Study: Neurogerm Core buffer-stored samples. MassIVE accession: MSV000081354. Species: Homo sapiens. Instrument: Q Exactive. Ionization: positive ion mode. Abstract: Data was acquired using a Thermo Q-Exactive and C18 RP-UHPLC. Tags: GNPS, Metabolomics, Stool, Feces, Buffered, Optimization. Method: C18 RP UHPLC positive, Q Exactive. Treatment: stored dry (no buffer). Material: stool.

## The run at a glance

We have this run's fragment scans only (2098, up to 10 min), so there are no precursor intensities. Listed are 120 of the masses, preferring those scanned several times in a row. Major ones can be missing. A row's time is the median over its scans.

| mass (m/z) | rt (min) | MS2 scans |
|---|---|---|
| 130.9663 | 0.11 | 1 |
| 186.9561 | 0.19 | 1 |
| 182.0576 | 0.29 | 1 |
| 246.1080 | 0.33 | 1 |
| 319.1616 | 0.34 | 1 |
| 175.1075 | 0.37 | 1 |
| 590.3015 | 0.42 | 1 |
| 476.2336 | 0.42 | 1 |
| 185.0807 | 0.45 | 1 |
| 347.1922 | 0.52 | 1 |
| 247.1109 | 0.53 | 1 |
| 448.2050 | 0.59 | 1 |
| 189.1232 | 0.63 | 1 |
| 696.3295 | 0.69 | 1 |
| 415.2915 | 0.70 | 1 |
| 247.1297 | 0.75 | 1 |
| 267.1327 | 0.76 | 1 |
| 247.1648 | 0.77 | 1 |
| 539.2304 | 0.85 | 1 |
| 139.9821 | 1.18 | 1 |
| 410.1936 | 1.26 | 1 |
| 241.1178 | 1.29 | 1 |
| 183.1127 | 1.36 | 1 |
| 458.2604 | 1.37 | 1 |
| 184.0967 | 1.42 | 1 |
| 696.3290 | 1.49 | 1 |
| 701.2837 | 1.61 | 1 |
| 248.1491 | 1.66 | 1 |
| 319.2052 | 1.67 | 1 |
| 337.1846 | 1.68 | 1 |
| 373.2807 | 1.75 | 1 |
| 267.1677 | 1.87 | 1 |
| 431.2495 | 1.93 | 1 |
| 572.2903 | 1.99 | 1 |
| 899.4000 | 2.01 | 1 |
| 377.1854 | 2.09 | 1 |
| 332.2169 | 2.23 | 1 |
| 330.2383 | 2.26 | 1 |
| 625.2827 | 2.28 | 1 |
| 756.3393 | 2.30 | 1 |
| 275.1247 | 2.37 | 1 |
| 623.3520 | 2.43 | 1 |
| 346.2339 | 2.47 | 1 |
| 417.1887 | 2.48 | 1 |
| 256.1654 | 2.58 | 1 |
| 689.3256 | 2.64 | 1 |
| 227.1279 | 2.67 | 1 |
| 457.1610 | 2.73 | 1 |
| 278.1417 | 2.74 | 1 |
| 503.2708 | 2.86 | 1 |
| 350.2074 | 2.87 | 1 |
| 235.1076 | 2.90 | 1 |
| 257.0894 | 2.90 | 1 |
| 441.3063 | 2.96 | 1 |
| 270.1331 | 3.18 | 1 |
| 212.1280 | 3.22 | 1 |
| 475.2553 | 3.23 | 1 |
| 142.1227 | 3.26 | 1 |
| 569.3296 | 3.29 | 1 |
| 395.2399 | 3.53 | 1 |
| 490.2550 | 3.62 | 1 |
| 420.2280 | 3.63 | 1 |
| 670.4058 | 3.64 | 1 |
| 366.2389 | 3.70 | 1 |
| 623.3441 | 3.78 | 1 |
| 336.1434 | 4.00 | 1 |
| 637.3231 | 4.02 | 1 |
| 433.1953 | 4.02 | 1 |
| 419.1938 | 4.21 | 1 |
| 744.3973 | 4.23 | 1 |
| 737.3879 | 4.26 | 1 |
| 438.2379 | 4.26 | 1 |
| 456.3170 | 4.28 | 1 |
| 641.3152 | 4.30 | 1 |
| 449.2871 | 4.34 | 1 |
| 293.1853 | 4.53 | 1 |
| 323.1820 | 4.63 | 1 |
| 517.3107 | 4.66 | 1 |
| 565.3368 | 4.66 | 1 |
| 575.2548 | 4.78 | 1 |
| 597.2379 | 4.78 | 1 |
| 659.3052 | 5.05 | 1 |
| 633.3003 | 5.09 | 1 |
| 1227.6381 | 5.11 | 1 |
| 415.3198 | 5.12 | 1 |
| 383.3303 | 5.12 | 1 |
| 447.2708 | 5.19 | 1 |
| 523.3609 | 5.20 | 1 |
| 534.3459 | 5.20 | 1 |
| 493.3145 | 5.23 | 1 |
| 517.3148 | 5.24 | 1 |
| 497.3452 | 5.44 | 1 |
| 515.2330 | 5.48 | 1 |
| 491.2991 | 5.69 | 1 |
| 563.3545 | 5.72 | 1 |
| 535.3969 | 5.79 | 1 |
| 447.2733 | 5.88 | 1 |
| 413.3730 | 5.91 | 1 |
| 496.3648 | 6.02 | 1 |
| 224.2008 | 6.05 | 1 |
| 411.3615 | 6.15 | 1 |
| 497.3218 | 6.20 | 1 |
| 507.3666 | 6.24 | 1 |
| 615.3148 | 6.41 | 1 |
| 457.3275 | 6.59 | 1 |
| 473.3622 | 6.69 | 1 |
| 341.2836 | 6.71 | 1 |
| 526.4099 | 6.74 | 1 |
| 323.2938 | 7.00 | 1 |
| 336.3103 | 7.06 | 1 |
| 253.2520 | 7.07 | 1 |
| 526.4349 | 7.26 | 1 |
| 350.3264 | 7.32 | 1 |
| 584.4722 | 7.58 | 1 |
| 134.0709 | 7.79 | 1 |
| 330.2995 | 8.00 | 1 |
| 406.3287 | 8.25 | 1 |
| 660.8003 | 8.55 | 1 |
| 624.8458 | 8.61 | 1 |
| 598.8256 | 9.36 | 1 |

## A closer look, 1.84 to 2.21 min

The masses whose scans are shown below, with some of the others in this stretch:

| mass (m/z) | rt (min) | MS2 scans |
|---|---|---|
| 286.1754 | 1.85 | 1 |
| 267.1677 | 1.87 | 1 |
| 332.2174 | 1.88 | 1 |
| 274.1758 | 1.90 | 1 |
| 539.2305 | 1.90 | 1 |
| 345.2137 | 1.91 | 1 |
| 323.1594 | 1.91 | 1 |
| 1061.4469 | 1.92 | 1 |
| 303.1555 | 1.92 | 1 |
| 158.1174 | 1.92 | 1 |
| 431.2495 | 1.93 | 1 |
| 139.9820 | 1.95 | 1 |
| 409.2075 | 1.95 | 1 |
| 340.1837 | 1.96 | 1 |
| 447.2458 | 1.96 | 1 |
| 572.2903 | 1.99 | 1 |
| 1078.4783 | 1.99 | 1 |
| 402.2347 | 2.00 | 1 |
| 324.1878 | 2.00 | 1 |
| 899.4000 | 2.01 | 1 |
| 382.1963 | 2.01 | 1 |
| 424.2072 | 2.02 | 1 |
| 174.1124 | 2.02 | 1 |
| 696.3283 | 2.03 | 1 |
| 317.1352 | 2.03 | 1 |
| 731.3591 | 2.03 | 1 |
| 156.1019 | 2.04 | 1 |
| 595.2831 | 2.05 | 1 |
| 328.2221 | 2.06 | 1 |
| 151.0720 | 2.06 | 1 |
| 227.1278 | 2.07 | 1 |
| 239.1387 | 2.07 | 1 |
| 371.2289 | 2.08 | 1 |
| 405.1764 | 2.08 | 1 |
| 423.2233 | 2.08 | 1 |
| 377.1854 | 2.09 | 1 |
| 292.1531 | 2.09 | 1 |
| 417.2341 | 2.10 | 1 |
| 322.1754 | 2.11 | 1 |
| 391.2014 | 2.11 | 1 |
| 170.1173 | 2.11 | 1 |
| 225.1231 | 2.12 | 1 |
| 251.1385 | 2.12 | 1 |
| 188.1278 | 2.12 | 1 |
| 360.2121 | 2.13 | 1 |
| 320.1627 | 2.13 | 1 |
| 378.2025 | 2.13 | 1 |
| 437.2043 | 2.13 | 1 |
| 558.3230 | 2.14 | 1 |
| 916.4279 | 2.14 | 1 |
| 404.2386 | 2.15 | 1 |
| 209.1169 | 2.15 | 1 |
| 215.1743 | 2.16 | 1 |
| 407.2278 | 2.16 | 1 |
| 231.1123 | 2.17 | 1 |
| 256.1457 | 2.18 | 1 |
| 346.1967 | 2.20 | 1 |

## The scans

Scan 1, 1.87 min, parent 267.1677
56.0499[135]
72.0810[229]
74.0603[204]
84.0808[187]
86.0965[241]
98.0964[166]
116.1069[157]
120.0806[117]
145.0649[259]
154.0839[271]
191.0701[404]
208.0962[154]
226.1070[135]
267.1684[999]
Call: Likely formula C12H24N2O3 ([M+Na]+, ion C12H24N2NaO3+). Class: Carboxylic acids and derivatives. Another ion of the same compound would help confirm this.
Peaks:
- 267.1684 C12H24N2NaO3+ precursor
- 154.0839 C6H13NNaO2+
- 145.0649 C10H9O+
- 120.0806 C8H10N+
- 116.1069 C6H14NO+
- 98.0964 C6H12N+
- 86.0965 C5H12N+
- 84.0808 C5H10N+
- 74.0603 C3H8NO+
- 72.0810 C4H10N+
- 56.0499 C3H6N+

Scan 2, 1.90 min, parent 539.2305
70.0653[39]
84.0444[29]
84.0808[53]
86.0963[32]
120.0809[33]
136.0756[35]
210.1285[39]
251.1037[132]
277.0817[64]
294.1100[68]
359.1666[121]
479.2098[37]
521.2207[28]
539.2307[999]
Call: Neutral losses: H2O to 521.2207, C2H4O2 to 479.2098, C6H12O6 to 359.1666. Low-mass fragments fit 120.0809 C8H10N+, 86.0963 C5H12N+, 84.0808 C5H10N+, 84.0444 C4H6NO+, 70.0653 C4H8N+. Often a marker: 120.0809 (phenylalanine immonium), 86.0963 (leucine or isoleucine immonium), 84.0808 (lysine or pipecolate immonium); isomers are possible. No formula scored well. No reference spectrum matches.

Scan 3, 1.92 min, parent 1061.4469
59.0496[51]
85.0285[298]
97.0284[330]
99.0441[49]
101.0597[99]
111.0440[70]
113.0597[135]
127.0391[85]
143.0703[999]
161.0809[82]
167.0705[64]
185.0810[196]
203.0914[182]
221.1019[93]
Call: Low-mass fragments fit 127.0391 C6H7O3+, 85.0285 C4H5O2+, 59.0496 C3H7O+. No formula scored well. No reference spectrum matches.

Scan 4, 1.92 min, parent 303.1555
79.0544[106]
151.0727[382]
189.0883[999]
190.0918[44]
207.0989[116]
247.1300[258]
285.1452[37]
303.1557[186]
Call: Likely formula C14H18N6O2 ([M+H]+, ion C14H19N6O2+).
Peaks:
- 303.1557 C14H19N6O2+ precursor
- 247.1300 C11H15N6O+ loss of C3H4O
- 207.0989 C8H11N6O+ loss of C6H8O
- 189.0883 C8H9N6+
- 79.0544 C6H7+

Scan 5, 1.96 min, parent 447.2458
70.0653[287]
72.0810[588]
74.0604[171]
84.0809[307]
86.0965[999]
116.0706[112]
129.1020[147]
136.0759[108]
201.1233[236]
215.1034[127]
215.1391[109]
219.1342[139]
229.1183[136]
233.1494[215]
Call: Likely formula C19H34N4O8 ([M+H]+, ion C19H35N4O8+).
Peaks:
- 233.1494 C10H21N2O4+
- 229.1183 C10H17N2O4+
- 219.1342 C9H19N2O4+
- 215.1391 C10H19N2O3+
- 215.1034 C9H15N2O4+
- 201.1233 C9H17N2O3+
- 136.0759 C8H10NO+
- 129.1020 C6H13N2O+
- 116.0706 C5H10NO2+
- 86.0965 C5H12N+
- 84.0809 C5H10N+
- 74.0604 C3H8NO+
- 72.0810 C4H10N+
- 70.0653 C4H8N+

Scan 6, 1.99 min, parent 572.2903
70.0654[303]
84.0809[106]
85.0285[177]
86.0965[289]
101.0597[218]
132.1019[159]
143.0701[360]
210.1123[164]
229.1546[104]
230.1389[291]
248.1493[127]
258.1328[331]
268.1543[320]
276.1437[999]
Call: Likely formula C24H45NO14 ([M+H]+, ion C24H46NO14+).
Peaks:
- 276.1437 C12H22NO6+
- 268.1543 C14H22NO4+
- 258.1328 C12H20NO5+
- 248.1493 C11H22NO5+
- 230.1389 C11H20NO4+
- 210.1123 C11H16NO3+
- 143.0701 C7H11O3+
- 132.1019 C6H14NO2+
- 101.0597 C5H9O2+
- 86.0965 C5H12N+
- 85.0285 C4H5O2+
- 84.0809 C5H10N+
- 70.0654 C4H8N+

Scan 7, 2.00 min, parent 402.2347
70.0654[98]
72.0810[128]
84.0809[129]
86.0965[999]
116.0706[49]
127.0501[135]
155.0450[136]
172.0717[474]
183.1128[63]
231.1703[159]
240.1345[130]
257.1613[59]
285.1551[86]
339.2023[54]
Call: Low-mass fragments fit 155.0450 C6H7N2O3+, 127.0501 C5H7N2O2+, 86.0965 C5H12N+, 84.0809 C5H10N+, 72.0810 C4H10N+, 70.0654 C4H8N+. Often a marker: 86.0965 (leucine or isoleucine immonium); isomers are possible. No formula scored well. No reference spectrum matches.

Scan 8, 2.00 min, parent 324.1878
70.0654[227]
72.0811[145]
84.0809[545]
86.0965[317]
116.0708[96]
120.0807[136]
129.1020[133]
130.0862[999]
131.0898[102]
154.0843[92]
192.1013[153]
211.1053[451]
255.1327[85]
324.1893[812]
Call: Low-mass fragments fit 120.0807 C8H10N+, 116.0708 C5H10NO2+, 86.0965 C5H12N+, 84.0809 C5H10N+, 72.0811 C4H10N+, 70.0654 C4H8N+. Often a marker: 86.0965 (leucine or isoleucine immonium), 84.0809 (lysine or pipecolate immonium), 70.0654 (proline immonium); isomers are possible. No formula scored well. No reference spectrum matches.

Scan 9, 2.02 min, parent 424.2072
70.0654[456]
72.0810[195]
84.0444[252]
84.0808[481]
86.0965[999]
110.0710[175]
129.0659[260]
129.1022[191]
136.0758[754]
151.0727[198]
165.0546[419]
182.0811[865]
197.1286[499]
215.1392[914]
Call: Tentatively Glu-Leu-Tyr, CC(C)CC(NC(=O)C(N)CCC(=O)O)C(=O)NC(Cc1ccc(O)cc1)C(=O)O or a related isomer (C20H29N3O7, [M+H]+). Class: Polypeptides.
Structure candidates for C20H29N3O7 [M+H]+, most likely first:
- Glu-Leu-Tyr, CC(C)CC(NC(=O)C(N)CCC(=O)O)C(=O)NC(Cc1ccc(O)cc1)C(=O)O: 7%
- Leu-Glu-Tyr, CC(C)CC(N)C(=O)NC(CCC(=O)O)C(=O)NC(Cc1ccc(O)cc1)C(=O)O: 5%
- Glu-Ile-Tyr, CCC(C)C(NC(=O)C(N)CCC(=O)O)C(=O)NC(Cc1ccc(O)cc1)C(=O)O: 4%
- Ile-Glu-Tyr, CCC(C)C(N)C(=O)NC(CCC(=O)O)C(=O)NC(Cc1ccc(O)cc1)C(=O)O: 3%
- something else: 81%
Peaks:
- 215.1392 C10H19N2O3+
- 197.1286 C10H17N2O2+
- 182.0811 C9H12NO3+
- 165.0546 C9H9O3+
- 136.0758 C8H10NO+
- 129.1022 C6H13N2O+
- 129.0659 C5H9N2O2+
- 110.0710 C5H8N3+
- 86.0965 C5H12N+
- 84.0808 C5H10N+
- 84.0444 C4H6NO+
- 72.0810 C4H10N+
- 70.0654 C4H8N+

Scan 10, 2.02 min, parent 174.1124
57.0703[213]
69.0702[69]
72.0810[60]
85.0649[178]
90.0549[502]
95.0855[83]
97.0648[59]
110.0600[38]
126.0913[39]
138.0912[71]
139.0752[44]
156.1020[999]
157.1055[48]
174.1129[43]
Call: Likely formula C8H15NO3 ([M+H]+, ion C8H16NO3+). Class: Carboxylic acids and derivatives. A better scan would help confirm this.
Structure candidates for C8H15NO3 [M+H]+, most likely first:
- isovalerylalanine, CC(C)CC(=O)NC(C)C(=O)O: 11%
- 2-(pentanoylamino)propanoic acid, CCCCC(=O)NC(C)C(=O)O (in silico): 3%
- something else: 86%
Peaks:
- 174.1129 C8H16NO3+ precursor
- 156.1020 C8H14NO2+ loss of H2O
- 139.0752 C8H11O2+ loss of H2O + NH3
- 138.0912 C8H12NO+ loss of 2 H2O
- 97.0648 C6H9O+ loss of C2H7NO2
- 95.0855 C7H11+ loss of CH5NO3
- 90.0549 C3H8NO2+ loss of C5H8O
- 85.0649 C5H9O+ loss of C3H7NO2
- 72.0810 C4H10N+
- 69.0702 C5H9+
- 57.0703 C4H9+

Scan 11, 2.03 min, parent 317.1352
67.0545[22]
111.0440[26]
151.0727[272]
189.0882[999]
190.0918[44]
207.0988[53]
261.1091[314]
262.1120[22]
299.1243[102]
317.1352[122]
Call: Neutral losses: H2O to 299.1243. Ranked ion formulas (unconfirmed): C16H22NaO5+, score 0.20. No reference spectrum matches.

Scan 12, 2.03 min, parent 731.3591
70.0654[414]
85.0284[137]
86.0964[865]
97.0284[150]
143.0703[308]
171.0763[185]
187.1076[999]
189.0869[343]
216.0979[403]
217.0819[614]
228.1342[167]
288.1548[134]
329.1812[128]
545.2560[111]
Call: Low-mass fragments fit 171.0763 C7H11N2O3+, 86.0964 C5H12N+, 85.0284 C4H5O2+, 70.0654 C4H8N+. Often a marker: 86.0964 (leucine or isoleucine immonium), 70.0654 (proline immonium); isomers are possible. No formula scored well. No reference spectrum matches.

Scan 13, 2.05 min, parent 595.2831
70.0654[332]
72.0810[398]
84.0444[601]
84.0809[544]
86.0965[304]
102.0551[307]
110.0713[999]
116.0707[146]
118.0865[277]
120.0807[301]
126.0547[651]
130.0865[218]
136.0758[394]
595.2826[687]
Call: Low-mass fragments fit 136.0758 C8H10NO+, 130.0865 C6H12NO2+, 120.0807 C8H10N+, 118.0865 C5H12NO2+, 116.0707 C5H10NO2+, 102.0551 C4H8NO2+, 86.0965 C5H12N+, 84.0809 C5H10N+, 84.0444 C4H6NO+, 72.0810 C4H10N+, 70.0654 C4H8N+. Often a marker: 136.0758 (tyrosine immonium), 120.0807 (phenylalanine immonium), 86.0965 (leucine or isoleucine immonium); isomers are possible. No formula scored well. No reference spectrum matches.

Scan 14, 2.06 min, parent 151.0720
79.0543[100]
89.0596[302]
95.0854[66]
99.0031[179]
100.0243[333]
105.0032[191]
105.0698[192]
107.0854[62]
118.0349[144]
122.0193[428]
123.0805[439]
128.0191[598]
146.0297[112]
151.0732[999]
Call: Low-mass fragments fit 95.0854 C7H11+, 89.0596 C4H9O2+. Often a marker: 89.0596 (polyethylene glycol unit); isomers are possible. No formula scored well. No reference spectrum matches.

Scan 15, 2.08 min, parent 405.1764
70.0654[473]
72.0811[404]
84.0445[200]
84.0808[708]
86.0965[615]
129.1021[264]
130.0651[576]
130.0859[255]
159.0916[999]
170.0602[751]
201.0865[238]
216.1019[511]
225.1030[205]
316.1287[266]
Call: Tentatively CC(NC(=O)C(CCC(=O)O)NC(=O)C(N)Cc1c[nH]c2ccccc12)C(=O)O or a related isomer (C19H24N4O6, [M+H]+). Class: Polypeptides.
Peaks:
- 316.1287 C16H18N3O4+ loss of C3H7NO2
- 225.1030 C14H13N2O+
- 216.1019 C13H14NO2+
- 201.0865 C8H13N2O4+
- 170.0602 C11H8NO+
- 159.0916 C10H11N2+
- 130.0859 C6H12NO2+
- 130.0651 C9H8N+
- 129.1021 C6H13N2O+
- 86.0965 C5H12N+
- 84.0808 C5H10N+
- 84.0445 C4H6NO+
- 72.0811 C4H10N+
- 70.0654 C4H8N+

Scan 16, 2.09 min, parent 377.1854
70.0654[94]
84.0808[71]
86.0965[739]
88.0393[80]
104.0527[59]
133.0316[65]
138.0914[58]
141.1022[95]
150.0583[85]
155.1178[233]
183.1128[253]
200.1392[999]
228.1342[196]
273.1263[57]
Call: Tentatively Ile-Asn-Met, CCC(C)C(N)C(=O)NC(CC(N)=O)C(=O)NC(CCSC)C(=O)O or a related isomer (C15H28N4O5S, [M+H]+). Class: Polypeptides.
Peaks:
- 273.1263 C12H21N2O3S+
- 228.1342 C10H18N3O3+
- 200.1392 C9H18N3O2+
- 183.1128 C9H15N2O2+
- 155.1178 C8H15N2O+
- 150.0583 C5H12NO2S+
- 141.1022 C7H13N2O+
- 138.0914 C8H12NO+
- 133.0316 C5H9O2S+
- 104.0527 C4H10NS+
- 88.0393 C3H6NO2+
- 86.0965 C5H12N+
- 84.0808 C5H10N+
- 70.0654 C4H8N+

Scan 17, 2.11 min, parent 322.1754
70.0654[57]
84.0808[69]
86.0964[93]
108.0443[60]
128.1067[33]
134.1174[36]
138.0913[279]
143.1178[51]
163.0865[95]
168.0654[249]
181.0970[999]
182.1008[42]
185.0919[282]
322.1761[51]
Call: Ranked ion formulas (unconfirmed): C16H24N3O4+, score 0.89. The first would be C16H23N3O4 as [M+H]+. Assuming C16H24N3O4+: assigned ions: 185.0919 C8H13N2O3+, 181.0970 C9H13N2O2+, 168.0654 C8H10NO3+, 163.0865 C9H11N2O+, 143.1178 C7H15N2O+, 138.0913 C8H12NO+, 108.0443 C6H6NO+, 86.0964 C5H12N+, 84.0808 C5H10N+, 70.0654 C4H8N+. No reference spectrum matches.

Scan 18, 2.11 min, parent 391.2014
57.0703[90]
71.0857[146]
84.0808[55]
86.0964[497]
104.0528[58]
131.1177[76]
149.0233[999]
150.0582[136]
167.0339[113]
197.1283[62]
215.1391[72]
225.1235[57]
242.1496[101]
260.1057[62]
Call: Low-mass fragments fit 86.0964 C5H12N+, 84.0808 C5H10N+, 71.0857 C5H11+, 57.0703 C4H9+. Often a marker: 86.0964 (leucine or isoleucine immonium); isomers are possible. Ranked ion formulas (unconfirmed): C16H31N4O5S+, score 0.13. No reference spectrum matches.

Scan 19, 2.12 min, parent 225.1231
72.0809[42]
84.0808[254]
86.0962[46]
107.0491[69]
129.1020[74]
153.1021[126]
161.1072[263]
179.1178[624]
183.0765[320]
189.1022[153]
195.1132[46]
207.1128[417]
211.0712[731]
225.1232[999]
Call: Likely formula C11H16N2O3 ([M+H]+, ion C11H17N2O3+).
Peaks:
- 225.1232 C11H17N2O3+ precursor
- 207.1128 C11H15N2O2+ loss of H2O
- 195.1132 C10H15N2O2+ loss of CH2O
- 189.1022 C11H13N2O+ loss of 2 H2O
- 183.0765 C8H11N2O3+ loss of C3H6
- 179.1178 C10H15N2O+ loss of CH2O2
- 161.1072 C10H13N2+ loss of CH2O2 + H2O
- 153.1021 C8H13N2O+ loss of C3H4O2
- 129.1020 C6H13N2O+ loss of C5H4O2
- 107.0491 C7H7O+
- 86.0962 C5H12N+
- 84.0808 C5H10N+
- 72.0809 C4H10N+

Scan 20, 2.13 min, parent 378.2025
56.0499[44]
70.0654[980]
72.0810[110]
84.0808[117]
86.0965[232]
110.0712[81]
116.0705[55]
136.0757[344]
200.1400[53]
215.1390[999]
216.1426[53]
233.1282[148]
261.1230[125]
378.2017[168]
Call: Tentatively Tyr-Pro-Val, CC(C)C(NC(=O)C1CCCN1C(=O)C(N)Cc1ccc(O)cc1)C(=O)O or a related isomer (C19H27N3O5, [M+H]+). Class: Carboxylic acids and derivatives.
Peaks:
- 378.2017 C19H28N3O5+ precursor
- 261.1230 C14H17N2O3+
- 233.1282 C13H17N2O2+
- 215.1390 C10H19N2O3+
- 200.1400 C9H18N3O2+
- 136.0757 C8H10NO+
- 116.0705 C5H10NO2+
- 110.0712 C5H8N3+
- 86.0965 C5H12N+
- 84.0808 C5H10N+
- 72.0810 C4H10N+
- 70.0654 C4H8N+
- 56.0499 C3H6N+

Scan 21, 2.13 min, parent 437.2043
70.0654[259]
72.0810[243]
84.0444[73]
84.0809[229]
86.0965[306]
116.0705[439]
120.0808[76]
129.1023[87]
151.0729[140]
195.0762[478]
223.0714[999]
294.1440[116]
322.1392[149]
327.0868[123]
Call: Tentative composition C20H29N4O7+. The call may need more than this one scan.
Structure candidates for C20H28N4O7 [M+H]+, most likely first:
- CC(NC(=O)C(N)Cc1ccc(O)cc1)C(=O)N1CCCC1C(=O)NC(CO)C(=O)O (in silico): 6%
- CC(N)C(=O)NC(Cc1ccc(O)cc1)C(=O)N1CCCC1C(=O)NC(CO)C(=O)O (in silico): 4%
- something else: 90%
Peaks:
- 322.1392 C15H20N3O5+
- 294.1440 C14H20N3O4+
- 223.0714 C10H11N2O4+
- 195.0762 C9H11N2O3+
- 129.1023 C6H13N2O+
- 120.0808 C8H10N+
- 116.0705 C5H10NO2+
- 86.0965 C5H12N+
- 84.0809 C5H10N+
- 84.0444 C4H6NO+
- 72.0810 C4H10N+
- 70.0654 C4H8N+

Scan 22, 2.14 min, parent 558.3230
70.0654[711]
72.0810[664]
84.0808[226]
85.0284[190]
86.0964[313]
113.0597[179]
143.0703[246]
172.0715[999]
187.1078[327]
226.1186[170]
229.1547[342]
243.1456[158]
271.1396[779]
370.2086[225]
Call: Low-mass fragments fit 86.0964 C5H12N+, 85.0284 C4H5O2+, 84.0808 C5H10N+, 72.0810 C4H10N+, 70.0654 C4H8N+. Often a marker: 86.0964 (leucine or isoleucine immonium), 84.0808 (lysine or pipecolate immonium), 70.0654 (proline immonium); isomers are possible. No formula scored well. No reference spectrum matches.

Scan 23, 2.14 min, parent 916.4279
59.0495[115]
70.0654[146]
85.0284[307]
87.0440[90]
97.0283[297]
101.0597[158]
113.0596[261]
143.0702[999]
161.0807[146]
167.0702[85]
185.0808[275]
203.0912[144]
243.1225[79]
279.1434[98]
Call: Low-mass fragments fit 87.0440 C4H7O2+, 85.0284 C4H5O2+, 70.0654 C4H8N+, 59.0495 C3H7O+. No formula scored well. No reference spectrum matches.

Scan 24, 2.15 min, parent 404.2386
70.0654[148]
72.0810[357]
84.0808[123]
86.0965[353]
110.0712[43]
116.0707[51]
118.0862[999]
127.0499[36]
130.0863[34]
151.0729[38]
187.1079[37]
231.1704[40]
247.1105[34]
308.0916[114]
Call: Low-mass fragments fit 118.0862 C5H12NO2+, 116.0707 C5H10NO2+, 86.0965 C5H12N+, 84.0808 C5H10N+, 72.0810 C4H10N+, 70.0654 C4H8N+. Often a marker: 86.0965 (leucine or isoleucine immonium); isomers are possible. Ranked ion formulas (unconfirmed): C18H34N3O7+, score 0.17. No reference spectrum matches.

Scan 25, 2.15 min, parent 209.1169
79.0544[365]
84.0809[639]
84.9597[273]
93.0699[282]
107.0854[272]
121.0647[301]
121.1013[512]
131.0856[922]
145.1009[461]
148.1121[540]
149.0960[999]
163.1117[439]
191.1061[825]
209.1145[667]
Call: Neutral losses: H2O to 191.1061, CH2O2 to 163.1117, C2H4O2 to 149.0960, CH2O2 + H2O to 145.1009. Low-mass fragments fit 148.1121 C10H14N+, 145.1009 C11H13+, 131.0856 C10H11+, 121.1013 C9H13+, 107.0854 C8H11+, 93.0699 C7H9+, 84.0809 C5H10N+, 79.0544 C6H7+. Often a marker: 84.0809 (lysine or pipecolate immonium); isomers are possible. No formula scored well. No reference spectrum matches.

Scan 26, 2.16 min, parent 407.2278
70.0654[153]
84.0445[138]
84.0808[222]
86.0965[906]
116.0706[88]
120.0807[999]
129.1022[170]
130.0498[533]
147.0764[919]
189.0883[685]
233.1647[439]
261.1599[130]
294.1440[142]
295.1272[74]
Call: Tentatively Leu-Phe-Gln, CC(C)CC(N)C(=O)NC(Cc1ccccc1)C(=O)NC(CCC(N)=O)C(=O)O or a related isomer (C20H30N4O5, [M+H]+).
Structure candidates for C20H30N4O5 [M+H]+, most likely first:
- Leu-Phe-Gln, CC(C)CC(N)C(=O)NC(Cc1ccccc1)C(=O)NC(CCC(N)=O)C(=O)O: 21%
- Ile-Phe-Gln, CCC(C)C(N)C(=O)NC(Cc1ccccc1)C(=O)NC(CCC(N)=O)C(=O)O: 18%
- something else: 61%
Peaks:
- 295.1272 C14H19N2O5+
- 294.1440 C14H20N3O4+
- 261.1599 C15H21N2O2+
- 233.1647 C14H21N2O+
- 147.0764 C5H11N2O3+
- 130.0498 C5H8NO3+
- 129.1022 C6H13N2O+
- 120.0807 C8H10N+
- 116.0706 C5H10NO2+
- 86.0965 C5H12N+
- 84.0808 C5H10N+
- 84.0445 C4H6NO+
- 70.0654 C4H8N+

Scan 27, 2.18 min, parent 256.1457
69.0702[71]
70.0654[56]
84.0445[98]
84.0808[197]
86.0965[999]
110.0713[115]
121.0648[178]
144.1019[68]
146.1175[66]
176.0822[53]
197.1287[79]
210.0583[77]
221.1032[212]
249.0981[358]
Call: Low-mass fragments fit 86.0965 C5H12N+, 84.0808 C5H10N+, 84.0445 C4H6NO+, 70.0654 C4H8N+, 69.0702 C5H9+. Often a marker: 86.0965 (leucine or isoleucine immonium), 84.0808 (lysine or pipecolate immonium); isomers are possible. No formula scored well. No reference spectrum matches.

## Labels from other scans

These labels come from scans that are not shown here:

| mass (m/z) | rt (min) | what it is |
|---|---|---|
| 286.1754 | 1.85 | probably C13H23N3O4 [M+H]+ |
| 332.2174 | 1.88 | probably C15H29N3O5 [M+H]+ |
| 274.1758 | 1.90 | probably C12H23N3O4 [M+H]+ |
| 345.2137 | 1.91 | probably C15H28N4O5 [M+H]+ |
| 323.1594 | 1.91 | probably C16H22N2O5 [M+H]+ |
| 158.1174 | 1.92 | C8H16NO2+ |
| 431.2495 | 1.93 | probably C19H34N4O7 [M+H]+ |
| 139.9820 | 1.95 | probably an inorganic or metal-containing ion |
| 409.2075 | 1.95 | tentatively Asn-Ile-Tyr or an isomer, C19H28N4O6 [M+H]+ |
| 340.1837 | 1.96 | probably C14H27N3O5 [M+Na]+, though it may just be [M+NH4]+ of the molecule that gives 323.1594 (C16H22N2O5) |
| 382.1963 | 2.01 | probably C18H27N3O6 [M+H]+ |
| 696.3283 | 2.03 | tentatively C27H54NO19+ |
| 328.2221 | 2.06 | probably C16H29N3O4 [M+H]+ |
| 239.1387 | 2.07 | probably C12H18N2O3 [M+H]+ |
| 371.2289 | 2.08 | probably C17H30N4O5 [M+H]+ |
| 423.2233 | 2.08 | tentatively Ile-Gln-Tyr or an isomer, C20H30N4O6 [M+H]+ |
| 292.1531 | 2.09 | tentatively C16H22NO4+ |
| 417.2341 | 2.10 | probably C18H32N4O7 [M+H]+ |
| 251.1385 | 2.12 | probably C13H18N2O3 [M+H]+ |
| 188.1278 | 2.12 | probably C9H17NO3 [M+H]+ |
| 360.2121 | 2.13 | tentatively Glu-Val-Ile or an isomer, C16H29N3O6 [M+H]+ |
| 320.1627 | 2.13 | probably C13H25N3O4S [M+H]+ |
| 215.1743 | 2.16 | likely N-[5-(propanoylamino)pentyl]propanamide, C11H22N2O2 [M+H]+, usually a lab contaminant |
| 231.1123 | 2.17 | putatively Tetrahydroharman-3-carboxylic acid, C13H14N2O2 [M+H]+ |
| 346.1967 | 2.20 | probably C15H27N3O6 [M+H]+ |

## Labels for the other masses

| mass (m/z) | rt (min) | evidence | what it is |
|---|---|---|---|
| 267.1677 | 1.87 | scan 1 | probably C12H24N2O3 [M+Na]+ |
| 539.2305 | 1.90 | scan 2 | not assigned |
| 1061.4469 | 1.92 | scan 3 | not assigned |
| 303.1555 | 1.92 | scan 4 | probably C14H18N6O2 [M+H]+ |
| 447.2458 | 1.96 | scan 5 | probably C19H34N4O8 [M+H]+ |
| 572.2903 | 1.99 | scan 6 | probably C24H45NO14 [M+H]+ |
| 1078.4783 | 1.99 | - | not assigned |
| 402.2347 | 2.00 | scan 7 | not assigned |
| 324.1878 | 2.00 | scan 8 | not assigned |
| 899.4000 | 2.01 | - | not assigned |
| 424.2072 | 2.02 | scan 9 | tentatively Glu-Leu-Tyr or an isomer, C20H29N3O7 [M+H]+ |
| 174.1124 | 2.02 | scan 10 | probably C8H15NO3 [M+H]+ |
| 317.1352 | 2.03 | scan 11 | not assigned |
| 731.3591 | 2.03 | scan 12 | not assigned |
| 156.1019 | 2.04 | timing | probably [M+H-H2O]+ of the molecule that gives 174.1124 (C8H15NO3) |
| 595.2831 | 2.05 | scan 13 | not assigned |
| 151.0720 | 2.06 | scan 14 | not assigned |
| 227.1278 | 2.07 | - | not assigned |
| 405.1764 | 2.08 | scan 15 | tentatively CC(NC(=O)C(CCC(=O)O)NC(=O)C(N)Cc1c[nH]c2ccccc12)C(=O)O or an isomer, C19H24N4O6 [M+H]+ |
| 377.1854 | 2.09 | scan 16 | tentatively Ile-Asn-Met or an isomer, C15H28N4O5S [M+H]+ |
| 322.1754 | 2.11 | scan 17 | not assigned |
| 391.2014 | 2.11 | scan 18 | not assigned |
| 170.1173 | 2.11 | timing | probably [M+H-H2O]+ of the molecule that gives 188.1278 (C9H17NO3) |
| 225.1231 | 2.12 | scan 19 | probably C11H16N2O3 [M+H]+ |
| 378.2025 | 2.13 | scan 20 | tentatively Tyr-Pro-Val or an isomer, C19H27N3O5 [M+H]+ |
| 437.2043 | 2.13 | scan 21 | tentatively C20H29N4O7+ |
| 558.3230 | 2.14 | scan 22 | not assigned |
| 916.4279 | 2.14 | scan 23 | not assigned |
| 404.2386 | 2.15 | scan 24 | not assigned |
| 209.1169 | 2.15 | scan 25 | not assigned |
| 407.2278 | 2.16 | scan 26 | tentatively Leu-Phe-Gln or an isomer, C20H30N4O5 [M+H]+ |
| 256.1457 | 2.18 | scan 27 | not assigned |

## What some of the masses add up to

- At 2.02 min, 2 masses probably come from one molecule, C8H15NO3: 174.1124 [M+H]+ and 156.1019 [M+H-H2O]+.
- At 2.12 min, 2 masses probably come from one molecule, C9H17NO3: 188.1278 [M+H]+ and 170.1173 [M+H-H2O]+.